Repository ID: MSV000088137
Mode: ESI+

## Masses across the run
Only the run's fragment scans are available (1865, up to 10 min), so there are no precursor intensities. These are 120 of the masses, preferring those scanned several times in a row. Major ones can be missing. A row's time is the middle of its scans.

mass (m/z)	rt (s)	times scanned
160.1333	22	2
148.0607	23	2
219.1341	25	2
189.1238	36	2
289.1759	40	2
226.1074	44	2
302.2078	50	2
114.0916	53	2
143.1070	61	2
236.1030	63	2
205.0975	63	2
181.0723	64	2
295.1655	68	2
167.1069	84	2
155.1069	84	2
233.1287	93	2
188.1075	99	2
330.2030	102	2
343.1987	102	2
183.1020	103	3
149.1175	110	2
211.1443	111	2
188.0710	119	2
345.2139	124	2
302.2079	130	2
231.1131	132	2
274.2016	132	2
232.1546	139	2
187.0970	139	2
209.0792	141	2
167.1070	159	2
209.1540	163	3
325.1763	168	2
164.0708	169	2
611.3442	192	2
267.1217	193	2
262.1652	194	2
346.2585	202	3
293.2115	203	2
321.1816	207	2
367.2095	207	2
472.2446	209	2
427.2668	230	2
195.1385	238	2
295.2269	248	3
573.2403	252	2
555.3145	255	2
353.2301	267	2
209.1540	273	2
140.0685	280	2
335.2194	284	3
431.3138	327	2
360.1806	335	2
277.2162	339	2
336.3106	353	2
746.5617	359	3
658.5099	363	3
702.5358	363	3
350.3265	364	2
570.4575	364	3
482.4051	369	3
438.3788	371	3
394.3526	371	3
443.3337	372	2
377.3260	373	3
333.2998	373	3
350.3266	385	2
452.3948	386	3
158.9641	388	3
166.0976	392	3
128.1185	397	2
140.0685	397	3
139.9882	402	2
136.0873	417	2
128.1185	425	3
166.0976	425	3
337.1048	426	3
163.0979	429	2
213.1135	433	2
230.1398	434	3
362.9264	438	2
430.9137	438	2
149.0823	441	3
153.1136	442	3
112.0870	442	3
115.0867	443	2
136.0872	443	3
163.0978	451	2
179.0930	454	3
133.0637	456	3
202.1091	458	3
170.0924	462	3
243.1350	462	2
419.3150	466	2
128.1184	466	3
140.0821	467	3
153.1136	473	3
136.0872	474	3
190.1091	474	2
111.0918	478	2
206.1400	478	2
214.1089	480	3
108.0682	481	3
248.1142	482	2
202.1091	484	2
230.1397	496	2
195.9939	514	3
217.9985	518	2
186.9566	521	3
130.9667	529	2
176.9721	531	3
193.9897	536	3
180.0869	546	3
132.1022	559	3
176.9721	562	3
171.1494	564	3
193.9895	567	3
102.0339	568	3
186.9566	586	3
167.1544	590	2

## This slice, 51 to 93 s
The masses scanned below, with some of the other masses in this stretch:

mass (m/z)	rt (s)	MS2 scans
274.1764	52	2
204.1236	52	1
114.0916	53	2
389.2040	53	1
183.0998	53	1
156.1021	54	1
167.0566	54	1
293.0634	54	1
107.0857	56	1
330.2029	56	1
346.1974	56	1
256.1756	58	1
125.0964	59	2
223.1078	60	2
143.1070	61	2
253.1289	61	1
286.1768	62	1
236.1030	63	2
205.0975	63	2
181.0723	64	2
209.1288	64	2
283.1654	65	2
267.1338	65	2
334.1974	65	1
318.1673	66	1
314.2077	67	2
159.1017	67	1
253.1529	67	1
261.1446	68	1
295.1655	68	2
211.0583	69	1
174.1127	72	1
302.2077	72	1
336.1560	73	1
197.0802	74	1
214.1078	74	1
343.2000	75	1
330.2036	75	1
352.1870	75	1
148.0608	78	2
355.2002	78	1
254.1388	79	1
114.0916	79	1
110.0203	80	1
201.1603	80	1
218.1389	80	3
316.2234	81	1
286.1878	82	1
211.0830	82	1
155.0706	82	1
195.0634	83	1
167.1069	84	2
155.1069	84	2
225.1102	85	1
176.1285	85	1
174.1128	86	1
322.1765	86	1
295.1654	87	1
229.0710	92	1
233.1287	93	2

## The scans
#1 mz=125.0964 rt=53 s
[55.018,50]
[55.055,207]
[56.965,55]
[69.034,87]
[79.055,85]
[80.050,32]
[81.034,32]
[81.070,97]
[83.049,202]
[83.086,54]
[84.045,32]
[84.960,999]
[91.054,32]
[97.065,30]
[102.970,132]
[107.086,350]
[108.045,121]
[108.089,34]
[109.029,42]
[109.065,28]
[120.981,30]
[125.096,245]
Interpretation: Likely formula C8H12O ([M+H]+, ion C8H13O+). Much of the strong signal is not assigned to this ion.

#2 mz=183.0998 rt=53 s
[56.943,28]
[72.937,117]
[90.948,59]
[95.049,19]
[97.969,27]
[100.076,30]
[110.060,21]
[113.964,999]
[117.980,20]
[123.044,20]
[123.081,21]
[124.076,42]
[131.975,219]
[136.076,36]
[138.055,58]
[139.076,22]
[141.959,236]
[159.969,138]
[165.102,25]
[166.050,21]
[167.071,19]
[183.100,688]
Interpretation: Reads as inorganic or metal-containing ion. (p = 0.80)

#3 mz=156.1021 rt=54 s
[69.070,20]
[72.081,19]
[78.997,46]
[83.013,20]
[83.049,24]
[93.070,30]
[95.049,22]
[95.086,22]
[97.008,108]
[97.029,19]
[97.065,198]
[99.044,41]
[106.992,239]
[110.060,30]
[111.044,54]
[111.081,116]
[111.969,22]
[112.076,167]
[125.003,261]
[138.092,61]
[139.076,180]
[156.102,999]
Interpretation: The ion is C8H14NO2+. (p = 0.97).
Annotated peaks:
  69.070: C5H9+ (loss of C3H5NO2)
  72.081: C4H10N+ (loss of C4H4O2)
  83.013: C4H3O2+ (loss of C4H11N)
  83.049: C5H7O+ (loss of C3H7NO)
  93.070: C7H9+ (loss of CH5NO2)
  95.049: C6H7O+ (loss of C2H7NO)
  95.086: C7H11+ (loss of CH3NO2)
  97.029: C5H5O2+ (loss of C3H9N)
  97.065: C6H9O+ (loss of C2H5NO)
  99.044: C5H7O2+ (loss of C3H7N)
  110.060: C6H8NO+ (loss of C2H6O)
  111.044: C6H7O2+ (loss of C2H7N)
  111.081: C7H11O+ (loss of CH3NO)
  112.076: C6H10NO+ (loss of C2H4O)
  138.092: C8H12NO+ (loss of H2O)
  139.076: C8H11O2+ (loss of NH3)
  156.102: C8H14NO2+ (precursor)

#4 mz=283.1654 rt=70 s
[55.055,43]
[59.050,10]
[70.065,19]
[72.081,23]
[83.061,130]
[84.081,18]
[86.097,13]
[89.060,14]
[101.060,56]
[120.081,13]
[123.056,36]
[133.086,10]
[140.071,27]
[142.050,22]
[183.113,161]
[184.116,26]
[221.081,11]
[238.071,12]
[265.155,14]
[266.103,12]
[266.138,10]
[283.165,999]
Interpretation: Ion formula probably C14H23N2O4+. (p = 0.64).
Annotated peaks:
  55.055: C4H7+
  59.050: C3H7O+
  70.065: C4H8N+
  72.081: C4H10N+
  83.061: C4H7N2+
  84.081: C5H10N+
  86.097: C5H12N+
  101.060: C5H9O2+
  120.081: C8H10N+
  123.056: C6H7N2O+
  140.071: C7H10NO2+
  142.050: C6H8NO3+
  183.113: C9H15N2O2+
  265.155: C14H21N2O3+ (loss of H2O)
  266.138: C14H20NO4+ (loss of NH3)
  283.165: C14H23N2O4+ (precursor)

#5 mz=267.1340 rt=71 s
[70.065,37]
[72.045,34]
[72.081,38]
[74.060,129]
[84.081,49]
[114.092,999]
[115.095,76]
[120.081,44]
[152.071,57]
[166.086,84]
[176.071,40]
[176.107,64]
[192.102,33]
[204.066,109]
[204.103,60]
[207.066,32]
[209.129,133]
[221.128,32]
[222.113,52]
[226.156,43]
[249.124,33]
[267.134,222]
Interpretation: Likely formula C13H18N2O4 ([M+H]+, ion C13H19N2O4+). (p = 0.83).
Annotated peaks:
  74.060: C3H8NO+
  84.081: C5H10N+
  114.092: C6H12NO+
  120.081: C8H10N+
  152.071: C8H10NO2+
  166.086: C9H12NO2+
  176.107: C11H14NO+ (loss of C2H5NO3)
  204.066: C11H10NO3+
  204.103: C12H14NO2+ (loss of CH5NO2)
  209.129: C11H17N2O2+ (loss of C2H2O2)
  222.113: C12H16NO3+ (loss of CH3NO)
  267.134: C13H19N2O4+ (precursor)

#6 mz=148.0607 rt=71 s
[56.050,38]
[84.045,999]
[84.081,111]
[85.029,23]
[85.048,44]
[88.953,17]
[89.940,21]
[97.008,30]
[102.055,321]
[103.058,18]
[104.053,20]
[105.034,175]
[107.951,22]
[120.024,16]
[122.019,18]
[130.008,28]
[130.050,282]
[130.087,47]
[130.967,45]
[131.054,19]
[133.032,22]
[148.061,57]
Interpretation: glutamic acid, NC(CCC(=O)O)C(=O)O; C5H9NO4, [M+H]+. No standard was run. (p = 0.92). Likely class: Carboxylic acids and derivatives.
Chance of each structure for C5H9NO4 [M+H]+:
  0.92 glutamic acid, NC(CCC(=O)O)C(=O)O
  0.08 not listed
Annotated peaks:
  84.045: C4H6NO+ (loss of CH2O2 + H2O)
  102.055: C4H8NO2+ (loss of CH2O2)
  130.050: C5H8NO3+ (loss of H2O)
  148.061: C5H10NO4+ (precursor)

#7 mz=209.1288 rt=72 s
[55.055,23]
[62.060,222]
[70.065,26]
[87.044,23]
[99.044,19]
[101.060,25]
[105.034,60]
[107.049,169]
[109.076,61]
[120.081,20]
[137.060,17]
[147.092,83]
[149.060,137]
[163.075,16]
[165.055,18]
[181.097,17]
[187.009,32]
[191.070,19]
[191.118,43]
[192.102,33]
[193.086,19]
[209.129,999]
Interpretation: The ion is C11H17N2O2+. (p = 0.95).
Annotated peaks:
  55.055: C4H7+
  62.060: C2H8NO+
  70.065: C4H8N+
  87.044: C4H7O2+
  99.044: C5H7O2+
  101.060: C5H9O2+
  105.034: C7H5O+
  107.049: C7H7O+
  109.076: C6H9N2+
  120.081: C8H10N+ (loss of C3H7NO2)
  137.060: C8H9O2+ (loss of C3H8N2)
  147.092: C9H11N2+ (loss of C2H6O2)
  149.060: C9H9O2+ (loss of C2H8N2)
  163.075: C10H11O2+ (loss of CH6N2)
  181.097: C9H13N2O2+ (loss of C2H4)
  191.118: C11H15N2O+ (loss of H2O)
  192.102: C11H14NO2+ (loss of NH3)
  209.129: C11H17N2O2+ (precursor)

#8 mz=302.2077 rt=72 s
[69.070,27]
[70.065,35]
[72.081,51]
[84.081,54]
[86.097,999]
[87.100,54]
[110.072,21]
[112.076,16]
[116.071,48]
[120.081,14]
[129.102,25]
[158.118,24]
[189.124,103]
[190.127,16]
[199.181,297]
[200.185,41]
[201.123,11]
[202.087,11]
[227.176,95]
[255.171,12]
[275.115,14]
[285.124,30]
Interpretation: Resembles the [M+H]+ spectrum of H-Leu-Ile-OH (CCC(C)C(NC(=O)C(N)CC(C)C)C(=O)O, m/z 245.1860); the precursor differs by +C2H3NO. That gives C14H27N3O4 ([M+H]+). The scaffold is a hypothesis.
Annotated peaks:
  69.070: C5H9+
  70.065: C4H8N+
  72.081: C4H10N+
  84.081: C5H10N+
  86.097: C5H12N+
  112.076: C6H10NO+
  116.071: C5H10NO2+
  120.081: C8H10N+
  129.102: C6H13N2O+
  189.124: C8H17N2O3+
  199.181: C11H23N2O+

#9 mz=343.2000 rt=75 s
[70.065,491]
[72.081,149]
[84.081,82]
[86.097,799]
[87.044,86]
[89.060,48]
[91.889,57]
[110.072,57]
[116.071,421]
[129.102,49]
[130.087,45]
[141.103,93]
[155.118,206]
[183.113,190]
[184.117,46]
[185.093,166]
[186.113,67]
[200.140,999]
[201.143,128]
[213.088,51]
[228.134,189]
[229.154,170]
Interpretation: Small ions: 155.118 C8H15N2O+, 141.103 C7H13N2O+, 116.071 C5H10NO2+, 110.072 C5H8N3+, 87.044 C4H7O2+, 86.097 C5H12N+, 84.081 C5H10N+, 72.081 C4H10N+, 70.065 C4H8N+. Often a marker: 86.097 (leucine or isoleucine immonium), 70.065 (proline immonium); isomers are possible. Formula: undetermined. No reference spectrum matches.

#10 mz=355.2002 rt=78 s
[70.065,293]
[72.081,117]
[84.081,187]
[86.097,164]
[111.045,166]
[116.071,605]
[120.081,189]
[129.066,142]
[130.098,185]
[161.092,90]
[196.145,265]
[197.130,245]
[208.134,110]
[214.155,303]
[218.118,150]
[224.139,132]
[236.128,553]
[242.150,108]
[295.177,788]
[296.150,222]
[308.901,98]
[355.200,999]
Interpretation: Small ions: 161.092 C6H13N2O3+, 129.066 C5H9N2O2+, 120.081 C8H10N+, 116.071 C5H10NO2+, 111.045 C6H7O2+, 86.097 C5H12N+, 84.081 C5H10N+, 72.081 C4H10N+, 70.065 C4H8N+. Often a marker: 120.081 (phenylalanine immonium), 86.097 (leucine or isoleucine immonium), 84.081 (lysine or pipecolate immonium); isomers are possible. Formula: undetermined. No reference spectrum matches.

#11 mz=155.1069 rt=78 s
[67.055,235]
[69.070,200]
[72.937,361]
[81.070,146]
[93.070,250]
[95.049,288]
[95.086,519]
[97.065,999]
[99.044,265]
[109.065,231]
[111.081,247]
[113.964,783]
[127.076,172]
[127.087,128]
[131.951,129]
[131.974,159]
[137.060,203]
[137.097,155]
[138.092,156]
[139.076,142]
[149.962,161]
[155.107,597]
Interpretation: Likely formula C9H14O2 ([M+H]+, ion C9H15O2+). (p = 0.96).
Annotated peaks:
  67.055: C5H7+ (loss of C4H8O2)
  69.070: C5H9+ (loss of C4H6O2)
  81.070: C6H9+ (loss of C3H6O2)
  93.070: C7H9+ (loss of C2H6O2)
  95.049: C6H7O+ (loss of C3H8O)
  95.086: C7H11+ (loss of C2H4O2)
  97.065: C6H9O+ (loss of C3H6O)
  99.044: C5H7O2+ (loss of C4H8)
  109.065: C7H9O+ (loss of C2H6O)
  111.081: C7H11O+ (loss of C2H4O)
  127.076: C7H11O2+ (loss of C2H4)
  137.097: C9H13O+ (loss of H2O)
  139.076: C8H11O2+ (loss of CH4)
  155.107: C9H15O2+ (precursor)

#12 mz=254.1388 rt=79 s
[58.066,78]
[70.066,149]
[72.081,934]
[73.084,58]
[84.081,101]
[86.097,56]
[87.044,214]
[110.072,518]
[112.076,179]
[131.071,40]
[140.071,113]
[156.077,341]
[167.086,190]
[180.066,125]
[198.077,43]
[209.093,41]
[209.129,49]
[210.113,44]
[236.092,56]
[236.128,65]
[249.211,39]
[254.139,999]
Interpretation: Likely formula C13H19NO4 ([M+H]+, ion C13H20NO4+). (p = 0.70).
Annotated peaks:
  58.066: C3H8N+
  70.066: C4H8N+
  72.081: C4H10N+
  84.081: C5H10N+
  86.097: C5H12N+
  87.044: C4H7O2+
  112.076: C6H10NO+
  131.071: C6H11O3+
  140.071: C7H10NO2+
  180.066: C9H10NO3+ (loss of C4H10O)
  198.077: C9H12NO4+ (loss of C4H8)
  210.113: C11H16NO3+ (loss of C2H4O)
  236.128: C13H18NO3+ (loss of H2O)
  254.139: C13H20NO4+ (precursor)

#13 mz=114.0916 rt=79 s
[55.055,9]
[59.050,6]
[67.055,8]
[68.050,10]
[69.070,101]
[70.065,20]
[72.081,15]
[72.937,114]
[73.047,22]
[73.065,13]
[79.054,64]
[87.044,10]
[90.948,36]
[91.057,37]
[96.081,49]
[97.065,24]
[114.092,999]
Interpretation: Tentatively Caprolactam, OC1=NCCCCC1 (C6H11NO, [M+H]+). (p = 0.65).
Chance of each structure:
  0.65 Caprolactam, OC1=NCCCCC1 as [M+H]+
  0.04 Aminocaproic acid, NCCCCCC(=O)O as [M+H-H2O]+
  0.31 not listed
Annotated peaks:
  55.055: C4H7+ (loss of C2H5NO)
  59.050: C3H7O+ (loss of C3H5N)
  67.055: C5H7+ (loss of CH5NO)
  68.050: C4H6N+ (loss of C2H6O)
  69.070: C5H9+ (loss of CH3NO)
  70.065: C4H8N+ (loss of C2H4O)
  72.081: C4H10N+ (loss of C2H2O)
  73.065: C4H9O+ (loss of C2H3N)
  79.054: C6H7+ (loss of H2O + NH3)
  96.081: C6H10N+ (loss of H2O)
  97.065: C6H9O+ (loss of NH3)
  114.092: C6H12NO+ (precursor)

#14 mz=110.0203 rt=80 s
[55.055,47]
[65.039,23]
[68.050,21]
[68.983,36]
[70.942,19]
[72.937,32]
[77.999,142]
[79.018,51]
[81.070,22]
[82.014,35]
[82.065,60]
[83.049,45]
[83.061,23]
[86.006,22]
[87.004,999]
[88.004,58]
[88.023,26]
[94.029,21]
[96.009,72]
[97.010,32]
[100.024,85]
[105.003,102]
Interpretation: Reads as inorganic or metal-containing ion. (p = 0.91)

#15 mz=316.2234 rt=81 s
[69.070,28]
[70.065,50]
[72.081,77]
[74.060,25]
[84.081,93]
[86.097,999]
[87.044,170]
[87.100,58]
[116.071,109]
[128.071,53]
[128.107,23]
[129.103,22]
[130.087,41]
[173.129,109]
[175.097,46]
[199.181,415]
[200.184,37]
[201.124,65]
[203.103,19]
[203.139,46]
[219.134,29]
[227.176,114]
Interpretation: Likely formula C15H29N3O4 ([M+H]+, ion C15H30N3O4+). (p = 1.00).
Chance of each structure for C15H29N3O4 [M+H]+:
  0.05 Ile-Ala-Ile, CCC(C)C(N)C(=O)NC(C)C(=O)NC(C(=O)O)C(C)CC
  0.04 Ile-Ile-Ala, CCC(C)C(N)C(=O)NC(C(=O)NC(C)C(=O)O)C(C)CC
  0.04 Leu-Ala-Ile, CCC(C)C(NC(=O)C(C)NC(=O)C(N)CC(C)C)C(=O)O
  0.04 Ile-Leu-Ala, CCC(C)C(N)C(=O)NC(CC(C)C)C(=O)NC(C)C(=O)O
  0.83 not listed
Annotated peaks:
  70.065: C4H8N+
  72.081: C4H10N+
  84.081: C5H10N+
  86.097: C5H12N+
  87.044: C4H7O2+
  116.071: C5H10NO2+
  128.071: C6H10NO2+
  130.087: C6H12NO2+
  173.129: C8H17N2O2+
  175.097: C8H15O4+
  199.181: C11H23N2O+
  201.124: C9H17N2O3+
  203.139: C9H19N2O3+
  227.176: C12H23N2O2+ (loss of C3H7NO2)

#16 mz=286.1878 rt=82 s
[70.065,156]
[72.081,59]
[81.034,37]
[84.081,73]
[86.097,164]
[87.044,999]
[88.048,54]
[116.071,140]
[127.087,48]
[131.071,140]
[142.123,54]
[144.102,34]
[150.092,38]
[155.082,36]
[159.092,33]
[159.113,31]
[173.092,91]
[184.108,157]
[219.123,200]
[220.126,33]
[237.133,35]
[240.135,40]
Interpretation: Ion formula probably C12H24N5O3+. Another ion of the same compound would help confirm this. (p = 0.67).
Annotated peaks:
  70.065: C4H8N+
  72.081: C4H10N+
  84.081: C5H10N+
  86.097: C5H12N+
  87.044: C4H7O2+
  116.071: C5H10NO2+
  127.087: C6H11N2O+
  131.071: C6H11O3+
  142.123: C8H16NO+
  173.092: C7H13N2O3+
  184.108: C8H14N3O2+
  240.135: C11H18N3O3+ (loss of CH6N2)

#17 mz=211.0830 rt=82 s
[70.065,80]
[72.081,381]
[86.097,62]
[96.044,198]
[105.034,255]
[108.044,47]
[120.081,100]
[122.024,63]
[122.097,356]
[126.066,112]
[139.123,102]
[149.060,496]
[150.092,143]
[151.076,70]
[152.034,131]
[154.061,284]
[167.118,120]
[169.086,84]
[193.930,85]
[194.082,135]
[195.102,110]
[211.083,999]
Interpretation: The ion is C8H11N4O3+. This scan alone may not settle the call.

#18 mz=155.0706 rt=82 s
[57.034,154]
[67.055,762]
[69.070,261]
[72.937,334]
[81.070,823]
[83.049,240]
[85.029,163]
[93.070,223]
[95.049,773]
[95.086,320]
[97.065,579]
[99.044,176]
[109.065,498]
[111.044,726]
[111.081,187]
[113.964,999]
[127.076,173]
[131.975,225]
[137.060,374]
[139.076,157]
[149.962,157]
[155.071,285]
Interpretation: Precursor loses H2O to 137.060, CH2O2 to 109.065, C2H4O2 to 95.049, C2H2O3 to 81.070. Small ions: 139.076 C8H11O2+, 137.060 C8H9O2+, 127.076 C7H11O2+, 111.081 C7H11O+, 111.044 C6H7O2+, 109.065 C7H9O+, 99.044 C5H7O2+, 97.065 C6H9O+, 95.086 C7H11+, 95.049 C6H7O+, 93.070 C7H9+, 85.029 C4H5O2+, 83.049 C5H7O+, 81.070 C6H9+, 69.070 C5H9+, 67.055 C5H7+, 57.034 C3H5O+. Formula: undetermined. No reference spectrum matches.

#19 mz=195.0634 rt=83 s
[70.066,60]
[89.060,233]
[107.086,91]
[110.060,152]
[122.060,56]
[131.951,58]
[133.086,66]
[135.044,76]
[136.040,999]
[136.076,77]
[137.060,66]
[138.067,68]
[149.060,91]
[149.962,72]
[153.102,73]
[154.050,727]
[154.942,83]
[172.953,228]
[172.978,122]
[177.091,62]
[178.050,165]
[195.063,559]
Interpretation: The ion is C8H12NaO4+. Another ion of the same compound would help confirm this. Much of the strong signal is not assigned to this ion.

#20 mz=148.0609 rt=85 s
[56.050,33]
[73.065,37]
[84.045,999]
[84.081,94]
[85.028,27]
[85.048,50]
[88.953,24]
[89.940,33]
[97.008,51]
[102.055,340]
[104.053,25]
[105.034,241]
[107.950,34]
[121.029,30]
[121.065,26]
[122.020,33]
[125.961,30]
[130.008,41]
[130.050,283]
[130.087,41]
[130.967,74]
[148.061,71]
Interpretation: glutamic acid, NC(CCC(=O)O)C(=O)O; C5H9NO4, [M+H]+. No standard was run. (p = 0.92). Likely class: Carboxylic acids and derivatives.
Chance of each structure for C5H9NO4 [M+H]+:
  0.92 glutamic acid, NC(CCC(=O)O)C(=O)O
  0.08 not listed
Annotated peaks:
  84.045: C4H6NO+ (loss of CH2O2 + H2O)
  102.055: C4H8NO2+ (loss of CH2O2)
  130.050: C5H8NO3+ (loss of H2O)
  148.061: C5H10NO4+ (precursor)

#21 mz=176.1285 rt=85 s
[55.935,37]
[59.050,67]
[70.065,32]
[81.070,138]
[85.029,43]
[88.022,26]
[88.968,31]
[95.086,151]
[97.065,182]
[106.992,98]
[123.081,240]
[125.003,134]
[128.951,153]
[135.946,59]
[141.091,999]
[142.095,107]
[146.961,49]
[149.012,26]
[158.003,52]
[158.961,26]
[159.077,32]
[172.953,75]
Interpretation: Likely formula C8H14O3 ([M+NH4]+, ion C8H18NO3+). (p = 0.93).
Chance of each structure for C8H14O3 [M+NH4]+:
  0.05 5-ethyl-5-[(1R)-1-hydroxyethyl]oxolan-2-one, CCC1(C(C)O)CCC(=O)O1
  0.05 4-ethyl-5-oxohexanoic acid, CCC(CCC(=O)O)C(C)=O
  0.04 6-(1-hydroxyethyl)-5-methyloxan-2-one, CC(O)C1OC(=O)CCC1C
  0.86 not listed
Annotated peaks:
  59.050: C3H7O+
  81.070: C6H9+
  85.029: C4H5O2+
  95.086: C7H11+
  97.065: C6H9O+
  123.081: C8H11O+ (loss of 2 H2O + NH3)
  141.091: C8H13O2+ (loss of H2O + NH3)

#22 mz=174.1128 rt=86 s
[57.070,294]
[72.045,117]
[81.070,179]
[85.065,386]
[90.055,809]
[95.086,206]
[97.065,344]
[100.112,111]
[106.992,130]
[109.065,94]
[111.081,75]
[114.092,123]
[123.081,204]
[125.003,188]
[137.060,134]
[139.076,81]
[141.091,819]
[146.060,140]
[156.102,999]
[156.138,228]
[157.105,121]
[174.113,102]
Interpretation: The ion is C8H16NO3+. (p = 1.00). Likely class: Carboxylic acids and derivatives.
Annotated peaks:
  57.070: C4H9+
  72.045: C3H6NO+
  81.070: C6H9+ (loss of C2H7NO3)
  85.065: C5H9O+ (loss of C3H7NO2)
  90.055: C3H8NO2+ (loss of C5H8O)
  95.086: C7H11+ (loss of CH5NO3)
  97.065: C6H9O+ (loss of C2H7NO2)
  100.112: C6H14N+ (loss of C2H2O3)
  109.065: C7H9O+
  111.081: C7H11O+ (loss of CH5NO2)
  114.092: C6H12NO+ (loss of C2H4O2)
  139.076: C8H11O2+ (loss of H2O + NH3)
  156.102: C8H14NO2+ (loss of H2O)
  174.113: C8H16NO3+ (precursor)

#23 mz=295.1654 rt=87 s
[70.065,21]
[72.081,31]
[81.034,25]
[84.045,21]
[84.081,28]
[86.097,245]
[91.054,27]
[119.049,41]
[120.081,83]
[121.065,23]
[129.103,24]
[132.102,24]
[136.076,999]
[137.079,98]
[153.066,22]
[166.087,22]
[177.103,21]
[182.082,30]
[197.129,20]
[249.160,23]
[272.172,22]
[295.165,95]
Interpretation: H-Tyr-Ile-OH, CCC(C)C(NC(=O)C(N)Cc1ccc(O)cc1)C(=O)O or a close isomer (C15H22N2O4, [M+H]+). (p = 0.91). Likely class: Carboxylic acids and derivatives.
Chance of each structure for C15H22N2O4 [M+H]+:
  0.16 H-Tyr-Ile-OH, CCC(C)C(NC(=O)C(N)Cc1ccc(O)cc1)C(=O)O
  0.09 H-Tyr-Leu-OH, CC(C)CC(NC(=O)C(N)Cc1ccc(O)cc1)C(=O)O
  0.75 not listed
Annotated peaks:
  86.097: C5H12N+
  119.049: C8H7O+
  120.081: C8H10N+
  136.076: C8H10NO+
  295.165: C15H23N2O4+ (precursor)

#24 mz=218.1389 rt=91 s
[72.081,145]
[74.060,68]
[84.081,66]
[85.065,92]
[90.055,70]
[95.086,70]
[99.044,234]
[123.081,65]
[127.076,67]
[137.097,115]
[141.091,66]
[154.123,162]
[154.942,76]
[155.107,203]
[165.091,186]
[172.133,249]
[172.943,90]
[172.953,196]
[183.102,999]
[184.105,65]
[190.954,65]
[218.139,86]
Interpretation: The ion is C10H20NO4+. (p = 1.00).
Annotated peaks:
  85.065: C5H9O+
  95.086: C7H11+
  99.044: C5H7O2+
  123.081: C8H11O+
  127.076: C7H11O2+ (loss of C3H9NO2)
  137.097: C9H13O+
  141.091: C8H13O2+ (loss of C2H7NO2)
  154.123: C9H16NO+ (loss of CH2O2 + H2O)
  155.107: C9H15O2+ (loss of CH5NO2)
  165.091: C10H13O2+ (loss of 2 H2O + NH3)
  172.133: C9H18NO2+ (loss of CH2O2)
  183.102: C10H15O3+ (loss of H2O + NH3)
  218.139: C10H20NO4+ (precursor)

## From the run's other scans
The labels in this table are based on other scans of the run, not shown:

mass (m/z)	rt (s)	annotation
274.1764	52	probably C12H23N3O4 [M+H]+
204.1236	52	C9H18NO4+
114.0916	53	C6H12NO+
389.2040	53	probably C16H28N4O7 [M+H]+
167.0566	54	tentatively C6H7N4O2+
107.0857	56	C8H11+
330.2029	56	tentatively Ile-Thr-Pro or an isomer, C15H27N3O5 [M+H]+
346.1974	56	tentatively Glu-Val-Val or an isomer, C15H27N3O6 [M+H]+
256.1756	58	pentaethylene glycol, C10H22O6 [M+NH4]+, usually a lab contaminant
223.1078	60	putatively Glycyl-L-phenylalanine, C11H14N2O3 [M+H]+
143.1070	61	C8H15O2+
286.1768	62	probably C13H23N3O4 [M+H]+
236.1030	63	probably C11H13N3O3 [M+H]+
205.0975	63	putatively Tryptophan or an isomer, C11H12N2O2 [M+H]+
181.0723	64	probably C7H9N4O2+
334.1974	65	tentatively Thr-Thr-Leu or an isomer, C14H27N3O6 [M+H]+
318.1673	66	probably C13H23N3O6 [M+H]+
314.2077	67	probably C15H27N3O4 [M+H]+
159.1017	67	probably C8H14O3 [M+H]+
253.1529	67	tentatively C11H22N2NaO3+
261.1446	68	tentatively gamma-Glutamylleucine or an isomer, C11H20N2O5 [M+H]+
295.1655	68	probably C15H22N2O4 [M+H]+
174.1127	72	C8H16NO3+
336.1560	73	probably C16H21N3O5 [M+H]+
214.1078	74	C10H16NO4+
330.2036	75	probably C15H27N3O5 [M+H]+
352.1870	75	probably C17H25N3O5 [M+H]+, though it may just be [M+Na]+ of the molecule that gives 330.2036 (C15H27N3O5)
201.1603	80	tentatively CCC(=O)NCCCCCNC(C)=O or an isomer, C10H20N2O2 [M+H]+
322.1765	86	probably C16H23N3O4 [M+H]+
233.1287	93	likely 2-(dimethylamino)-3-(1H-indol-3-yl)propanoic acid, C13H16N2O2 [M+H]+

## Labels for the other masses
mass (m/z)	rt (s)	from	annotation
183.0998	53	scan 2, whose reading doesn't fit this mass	not assigned
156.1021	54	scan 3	C8H14NO2+
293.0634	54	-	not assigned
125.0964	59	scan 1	probably C8H12O [M+H]+ (the spectrum may be mixed)
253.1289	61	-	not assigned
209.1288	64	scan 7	C11H17N2O2+
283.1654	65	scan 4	tentatively C14H23N2O4+
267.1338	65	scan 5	probably C13H18N2O4 [M+H]+
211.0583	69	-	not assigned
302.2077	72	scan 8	probably C14H27N3O4 [M+H]+
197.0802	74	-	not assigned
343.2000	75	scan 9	not assigned
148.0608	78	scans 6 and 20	glutamic acid, C5H9NO4 [M+H]+
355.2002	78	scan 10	not assigned
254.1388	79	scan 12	probably C13H19NO4 [M+H]+
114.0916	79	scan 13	tentatively Caprolactam, C6H11NO [M+H]+, usually a lab contaminant
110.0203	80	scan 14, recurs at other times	probably an inorganic or metal-containing ion (perhaps background, or a peak's tail)
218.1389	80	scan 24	C10H20NO4+
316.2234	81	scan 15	probably C15H29N3O4 [M+H]+
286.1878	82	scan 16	tentatively C12H24N5O3+
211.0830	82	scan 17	probably C8H11N4O3+
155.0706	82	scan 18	not assigned
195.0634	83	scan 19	probably C8H12NaO4+ (the spectrum may be mixed)
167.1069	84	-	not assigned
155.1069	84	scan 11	probably C9H14O2 [M+H]+
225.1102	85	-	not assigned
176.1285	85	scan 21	probably C8H14O3 [M+NH4]+
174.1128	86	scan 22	C8H16NO3+
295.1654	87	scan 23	H-Tyr-Ile-OH or an isomer, C15H22N2O4 [M+H]+
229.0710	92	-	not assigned